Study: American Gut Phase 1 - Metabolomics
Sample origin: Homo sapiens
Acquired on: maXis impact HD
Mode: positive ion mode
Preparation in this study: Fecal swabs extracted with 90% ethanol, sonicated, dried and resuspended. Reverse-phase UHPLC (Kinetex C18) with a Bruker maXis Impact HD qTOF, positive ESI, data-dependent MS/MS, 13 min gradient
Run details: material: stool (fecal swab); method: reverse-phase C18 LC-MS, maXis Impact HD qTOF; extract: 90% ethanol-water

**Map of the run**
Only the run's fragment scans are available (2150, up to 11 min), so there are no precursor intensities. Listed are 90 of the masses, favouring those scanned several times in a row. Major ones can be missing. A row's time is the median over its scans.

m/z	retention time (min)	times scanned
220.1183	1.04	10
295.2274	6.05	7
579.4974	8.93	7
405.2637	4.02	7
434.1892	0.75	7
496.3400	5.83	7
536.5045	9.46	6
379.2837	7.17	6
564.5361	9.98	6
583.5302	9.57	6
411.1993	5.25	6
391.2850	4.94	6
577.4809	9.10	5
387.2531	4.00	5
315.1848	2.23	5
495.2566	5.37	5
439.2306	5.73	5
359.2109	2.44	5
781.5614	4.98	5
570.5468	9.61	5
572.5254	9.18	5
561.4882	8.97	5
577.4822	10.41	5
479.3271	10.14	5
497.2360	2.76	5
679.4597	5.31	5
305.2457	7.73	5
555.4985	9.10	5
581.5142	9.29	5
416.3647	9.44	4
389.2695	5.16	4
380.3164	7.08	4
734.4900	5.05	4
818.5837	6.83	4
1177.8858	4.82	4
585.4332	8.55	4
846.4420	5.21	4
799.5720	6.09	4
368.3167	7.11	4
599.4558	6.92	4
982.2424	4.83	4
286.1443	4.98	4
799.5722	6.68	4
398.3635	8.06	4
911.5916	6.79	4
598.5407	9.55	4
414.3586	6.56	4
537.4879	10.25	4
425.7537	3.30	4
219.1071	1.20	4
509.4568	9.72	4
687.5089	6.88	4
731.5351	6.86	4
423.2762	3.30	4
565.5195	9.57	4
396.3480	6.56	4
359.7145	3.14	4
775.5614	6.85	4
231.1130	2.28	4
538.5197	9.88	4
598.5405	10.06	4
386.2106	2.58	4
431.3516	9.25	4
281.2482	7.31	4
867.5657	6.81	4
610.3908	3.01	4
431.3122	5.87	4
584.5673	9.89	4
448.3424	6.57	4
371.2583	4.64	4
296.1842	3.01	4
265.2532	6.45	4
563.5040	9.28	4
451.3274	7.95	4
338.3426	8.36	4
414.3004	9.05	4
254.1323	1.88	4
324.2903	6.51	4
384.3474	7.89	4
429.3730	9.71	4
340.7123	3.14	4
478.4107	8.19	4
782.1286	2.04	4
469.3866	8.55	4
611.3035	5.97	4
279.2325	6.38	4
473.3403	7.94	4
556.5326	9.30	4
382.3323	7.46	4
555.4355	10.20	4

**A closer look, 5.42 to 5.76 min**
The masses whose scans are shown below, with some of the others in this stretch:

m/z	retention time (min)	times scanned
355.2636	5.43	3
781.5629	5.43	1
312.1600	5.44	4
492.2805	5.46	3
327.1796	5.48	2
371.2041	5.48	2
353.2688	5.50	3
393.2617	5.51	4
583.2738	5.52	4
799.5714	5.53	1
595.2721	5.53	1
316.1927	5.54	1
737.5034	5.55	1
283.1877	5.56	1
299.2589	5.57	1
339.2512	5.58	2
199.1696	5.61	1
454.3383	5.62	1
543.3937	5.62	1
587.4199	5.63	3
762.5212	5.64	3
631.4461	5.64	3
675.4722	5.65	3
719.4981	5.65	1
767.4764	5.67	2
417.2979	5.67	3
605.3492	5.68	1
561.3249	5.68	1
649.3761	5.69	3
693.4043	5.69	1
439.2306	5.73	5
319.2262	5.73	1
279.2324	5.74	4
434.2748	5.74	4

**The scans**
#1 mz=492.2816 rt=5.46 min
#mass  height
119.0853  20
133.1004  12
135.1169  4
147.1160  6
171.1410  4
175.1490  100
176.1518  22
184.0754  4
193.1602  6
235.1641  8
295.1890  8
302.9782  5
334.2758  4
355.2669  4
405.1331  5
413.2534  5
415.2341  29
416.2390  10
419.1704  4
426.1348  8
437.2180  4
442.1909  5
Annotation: Ion C23H42NO10+, likely [M+NH4]+ of C23H38O10; structure open. This scan alone may not settle the call.
Peaks:
- 415.2341 = C21H35O8+ loss of C2H7NO2
- 413.2534 = C22H37O7+ loss of CH5NO3
- 334.2758 = C21H36NO2+
- 184.0754 = C12H10NO+
- 175.1490 = C13H19+
- 135.1169 = C10H15+
- 119.0853 = C9H11+

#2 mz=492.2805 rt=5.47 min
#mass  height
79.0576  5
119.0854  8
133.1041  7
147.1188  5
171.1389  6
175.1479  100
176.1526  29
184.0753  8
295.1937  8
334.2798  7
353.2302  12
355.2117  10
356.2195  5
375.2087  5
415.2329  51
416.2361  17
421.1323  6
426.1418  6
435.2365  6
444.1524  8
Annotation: Ion C23H42NO10+, likely [M+NH4]+ of C23H38O10; structure open. This scan alone may not settle the call.
Peaks:
- 415.2329 = C21H35O8+ loss of C2H7NO2
- 355.2117 = C19H31O6+
- 184.0753 = C12H10NO+
- 175.1479 = C13H19+
- 171.1389 = C10H19O2+
- 119.0854 = C9H11+

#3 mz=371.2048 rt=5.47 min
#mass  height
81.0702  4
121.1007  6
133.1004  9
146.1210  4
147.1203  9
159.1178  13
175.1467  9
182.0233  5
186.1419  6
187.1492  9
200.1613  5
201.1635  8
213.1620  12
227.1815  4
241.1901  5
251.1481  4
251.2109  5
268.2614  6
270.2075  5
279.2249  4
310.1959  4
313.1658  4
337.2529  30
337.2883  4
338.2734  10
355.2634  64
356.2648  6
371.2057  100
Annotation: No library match. No confident formula. By mass alone: 159.1178 C12H15+, 81.0702 C6H9+.

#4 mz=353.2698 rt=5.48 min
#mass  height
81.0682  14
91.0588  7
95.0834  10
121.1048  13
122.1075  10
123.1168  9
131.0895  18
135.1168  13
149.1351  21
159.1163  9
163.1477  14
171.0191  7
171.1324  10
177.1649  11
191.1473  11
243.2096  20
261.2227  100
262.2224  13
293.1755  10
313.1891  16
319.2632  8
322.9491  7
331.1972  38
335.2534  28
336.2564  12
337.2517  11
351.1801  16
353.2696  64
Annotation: Likely the lipid MG 18:3 (C21H36O4, [M+H]+).

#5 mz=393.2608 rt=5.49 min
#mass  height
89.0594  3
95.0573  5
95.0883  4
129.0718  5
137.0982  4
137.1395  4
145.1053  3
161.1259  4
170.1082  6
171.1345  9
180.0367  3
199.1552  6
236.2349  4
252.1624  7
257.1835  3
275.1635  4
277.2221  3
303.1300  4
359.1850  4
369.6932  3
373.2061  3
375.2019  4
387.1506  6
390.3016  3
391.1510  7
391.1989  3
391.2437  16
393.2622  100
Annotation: Ion formula probably C21H38NaO5+. This ion alone may not settle the call.

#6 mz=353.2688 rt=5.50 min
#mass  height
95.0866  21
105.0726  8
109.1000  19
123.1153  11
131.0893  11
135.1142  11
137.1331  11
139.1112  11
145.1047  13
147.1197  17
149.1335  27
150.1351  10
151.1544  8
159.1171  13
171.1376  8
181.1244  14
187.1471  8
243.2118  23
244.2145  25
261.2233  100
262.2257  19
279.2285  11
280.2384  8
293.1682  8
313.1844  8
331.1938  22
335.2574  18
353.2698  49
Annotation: Ion formula C21H37O4+; adduct and structure open.

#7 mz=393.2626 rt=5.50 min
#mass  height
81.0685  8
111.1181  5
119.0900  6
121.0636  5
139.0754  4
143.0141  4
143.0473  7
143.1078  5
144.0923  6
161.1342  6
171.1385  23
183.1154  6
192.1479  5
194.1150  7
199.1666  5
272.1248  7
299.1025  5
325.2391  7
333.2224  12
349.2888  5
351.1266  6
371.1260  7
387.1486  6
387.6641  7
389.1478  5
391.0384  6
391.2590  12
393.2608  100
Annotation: Ion formula probably C21H38NaO5+. This ion alone may not settle the call.

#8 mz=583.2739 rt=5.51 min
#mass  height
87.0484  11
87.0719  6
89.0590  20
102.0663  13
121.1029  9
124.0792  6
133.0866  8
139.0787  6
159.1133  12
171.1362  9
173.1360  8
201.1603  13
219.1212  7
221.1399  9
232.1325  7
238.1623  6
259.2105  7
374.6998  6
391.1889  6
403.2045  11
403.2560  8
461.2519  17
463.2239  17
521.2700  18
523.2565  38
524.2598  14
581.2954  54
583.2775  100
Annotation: Ion formula probably C27H44NaO12+. This scan alone may not settle the call.

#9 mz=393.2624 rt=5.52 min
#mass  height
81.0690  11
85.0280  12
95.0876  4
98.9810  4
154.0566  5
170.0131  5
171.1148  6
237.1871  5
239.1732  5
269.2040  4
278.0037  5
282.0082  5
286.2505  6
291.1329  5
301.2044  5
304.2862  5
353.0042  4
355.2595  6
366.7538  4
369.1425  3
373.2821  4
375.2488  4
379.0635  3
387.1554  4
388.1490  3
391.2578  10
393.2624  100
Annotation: Ion formula probably C21H38NaO5+. This ion alone may not settle the call.

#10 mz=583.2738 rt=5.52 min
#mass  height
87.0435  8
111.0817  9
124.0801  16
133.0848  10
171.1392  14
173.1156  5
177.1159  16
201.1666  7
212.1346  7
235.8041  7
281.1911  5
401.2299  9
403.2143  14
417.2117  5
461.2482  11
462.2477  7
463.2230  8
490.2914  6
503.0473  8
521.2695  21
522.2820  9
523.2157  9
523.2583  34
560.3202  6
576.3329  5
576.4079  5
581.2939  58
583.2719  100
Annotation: Ion formula probably C27H44NaO12+. This scan alone may not settle the call.

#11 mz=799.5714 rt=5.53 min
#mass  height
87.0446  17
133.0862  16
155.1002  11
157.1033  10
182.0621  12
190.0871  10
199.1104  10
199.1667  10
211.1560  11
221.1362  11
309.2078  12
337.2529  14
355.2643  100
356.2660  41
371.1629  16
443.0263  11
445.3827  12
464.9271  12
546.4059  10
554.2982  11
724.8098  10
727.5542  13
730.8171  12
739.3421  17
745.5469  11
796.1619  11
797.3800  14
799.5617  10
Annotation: Ion formula probably C48H79O9+. This scan alone may not settle the call.

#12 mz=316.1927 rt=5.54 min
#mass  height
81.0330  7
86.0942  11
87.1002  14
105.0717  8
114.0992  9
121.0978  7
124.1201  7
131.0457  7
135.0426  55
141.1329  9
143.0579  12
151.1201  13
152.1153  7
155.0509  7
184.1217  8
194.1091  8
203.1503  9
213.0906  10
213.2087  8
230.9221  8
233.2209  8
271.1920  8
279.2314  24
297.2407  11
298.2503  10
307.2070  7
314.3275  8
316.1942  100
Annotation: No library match. No confident formula. By mass alone: 121.0978 C4H13N2O2+.

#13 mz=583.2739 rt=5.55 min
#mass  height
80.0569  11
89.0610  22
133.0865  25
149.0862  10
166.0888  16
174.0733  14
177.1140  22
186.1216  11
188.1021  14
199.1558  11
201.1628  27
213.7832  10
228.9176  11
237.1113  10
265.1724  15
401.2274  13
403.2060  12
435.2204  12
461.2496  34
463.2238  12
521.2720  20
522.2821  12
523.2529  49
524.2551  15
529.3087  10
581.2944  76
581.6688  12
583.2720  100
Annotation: Ion formula probably C27H44NaO12+. This scan alone may not settle the call.

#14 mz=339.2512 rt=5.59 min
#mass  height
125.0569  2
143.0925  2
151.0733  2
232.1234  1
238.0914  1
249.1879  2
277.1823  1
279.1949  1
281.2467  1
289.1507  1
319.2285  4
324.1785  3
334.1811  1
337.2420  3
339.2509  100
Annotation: Ion formula probably C18H36NaO4+. This scan alone may not settle the call.

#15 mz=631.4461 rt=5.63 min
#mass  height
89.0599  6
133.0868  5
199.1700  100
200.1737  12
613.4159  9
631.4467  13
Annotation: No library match. Formula candidates: C40H59N2O4+, score 0.18. By mass alone: 89.0599 C4H9O2+.

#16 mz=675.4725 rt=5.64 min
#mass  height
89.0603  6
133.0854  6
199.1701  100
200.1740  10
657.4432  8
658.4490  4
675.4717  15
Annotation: [M+NH4]+ of C32H64O13; best candidate, uncertain: CCCCCCCCCC(=O)OCCOCCOCCOCCOCCOCCOCCOCCOCCOCCOCCO. The selected precursor is its M+1 isotope peak.

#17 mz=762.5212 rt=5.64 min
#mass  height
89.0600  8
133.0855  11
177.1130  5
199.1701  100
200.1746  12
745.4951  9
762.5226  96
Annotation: Likely CCCCCCCCCC(=O)OCCOCCOCCOCCOCCOCCOCCOCCOCCOCCOCCOCCOCCO (C36H72O15, [M+NH4]+). Likely class: Fatty Acyls.
Candidates for C36H72O15 [M+NH4]+, with the chance of each:
- CCCCCCCCCC(=O)OCCOCCOCCOCCOCCOCCOCCOCCOCCOCCOCCOCCOCCO: 73%
- not listed: 27%
Peaks:
- 762.5226 = C36H76NO15+ (precursor)
- 745.4951 = C36H73O15+ loss of NH3
- 199.1701 = C12H23O2+ (piece *CCOC(=O)CCCCCCCCC)
- 89.0600 = C4H9O2+ (piece *CCOCCO)

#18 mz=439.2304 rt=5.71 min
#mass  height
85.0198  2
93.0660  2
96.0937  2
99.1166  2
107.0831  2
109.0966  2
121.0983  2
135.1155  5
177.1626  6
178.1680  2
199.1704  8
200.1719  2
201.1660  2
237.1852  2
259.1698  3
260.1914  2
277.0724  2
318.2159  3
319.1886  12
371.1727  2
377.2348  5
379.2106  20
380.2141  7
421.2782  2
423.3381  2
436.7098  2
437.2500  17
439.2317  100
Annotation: Ion C21H36NaO8+, likely [M+Na]+ of C21H36O8; structure open.
Peaks:
- 439.2317 = C21H36NaO8+ (precursor)
- 379.2106 = C19H32NaO6+ loss of C2H4O2
- 319.1886 = C17H28NaO4+
- 237.1852 = C15H25O2+
- 199.1704 = C12H23O2+
- 99.1166 = C7H15+

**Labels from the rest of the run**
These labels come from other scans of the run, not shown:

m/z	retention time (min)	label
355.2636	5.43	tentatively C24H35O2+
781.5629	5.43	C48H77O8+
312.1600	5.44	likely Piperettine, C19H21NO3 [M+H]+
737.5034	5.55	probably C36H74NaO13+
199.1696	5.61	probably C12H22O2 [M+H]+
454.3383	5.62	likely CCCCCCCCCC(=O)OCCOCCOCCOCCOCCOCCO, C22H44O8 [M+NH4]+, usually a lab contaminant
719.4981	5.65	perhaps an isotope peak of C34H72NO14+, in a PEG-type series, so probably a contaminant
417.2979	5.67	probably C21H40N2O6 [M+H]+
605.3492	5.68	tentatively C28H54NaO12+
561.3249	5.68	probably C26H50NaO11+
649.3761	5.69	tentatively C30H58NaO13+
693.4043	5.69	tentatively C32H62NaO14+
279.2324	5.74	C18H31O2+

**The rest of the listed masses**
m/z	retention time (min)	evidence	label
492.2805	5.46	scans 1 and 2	probably C23H38O10 [M+NH4]+
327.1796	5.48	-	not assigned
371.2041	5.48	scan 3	not assigned
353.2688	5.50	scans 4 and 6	likely MG 18:3, C21H36O4 [M+H]+
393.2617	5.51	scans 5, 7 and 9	tentatively C21H38NaO5+
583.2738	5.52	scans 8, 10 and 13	tentatively C27H44NaO12+
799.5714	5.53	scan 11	tentatively C48H79O9+
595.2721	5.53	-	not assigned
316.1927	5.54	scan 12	not assigned
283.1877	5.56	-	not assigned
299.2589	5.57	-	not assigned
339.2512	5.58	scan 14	tentatively C18H36NaO4+
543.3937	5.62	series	probably a PEG-type polymer or detergent, one of a series with steps of C2H4O
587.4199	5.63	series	probably a PEG-type polymer or detergent, one of a series with steps of C2H4O
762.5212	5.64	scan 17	likely CCCCCCCCCC(=O)OCCOCCOCCOCCOCCOCCOCCOCCOCCOCCOCCOCCOCCO, C36H72O15 [M+NH4]+, usually a lab contaminant
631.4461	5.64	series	probably a PEG-type polymer or detergent, one of a series with steps of C2H4O
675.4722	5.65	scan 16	perhaps an isotope peak of C32H68NO13+, in a PEG-type series, so probably a contaminant
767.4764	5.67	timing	probably [M+Na]+ of the molecule that gives 762.5212 (C36H72O15), usually a lab contaminant
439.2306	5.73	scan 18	probably C21H36O8 [M+Na]+
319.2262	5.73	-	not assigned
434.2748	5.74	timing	probably [M+NH4]+ of the molecule that gives 439.2306 (C21H36O8)

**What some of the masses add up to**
- At 5.64 min, 2 masses probably come from one molecule, likely CCCCCCCCCC(=O)OCCOCCOCCOCCOCCOCCOCCOCCOCCOCCOCCOCCOCCO (C36H72O15), usually a lab contaminant: 762.5212 [M+NH4]+ and 767.4764 [M+Na]+.
- At 5.73 min, 2 masses probably come from one molecule, C21H36O8: 439.2306 [M+Na]+ and 434.2748 [M+NH4]+.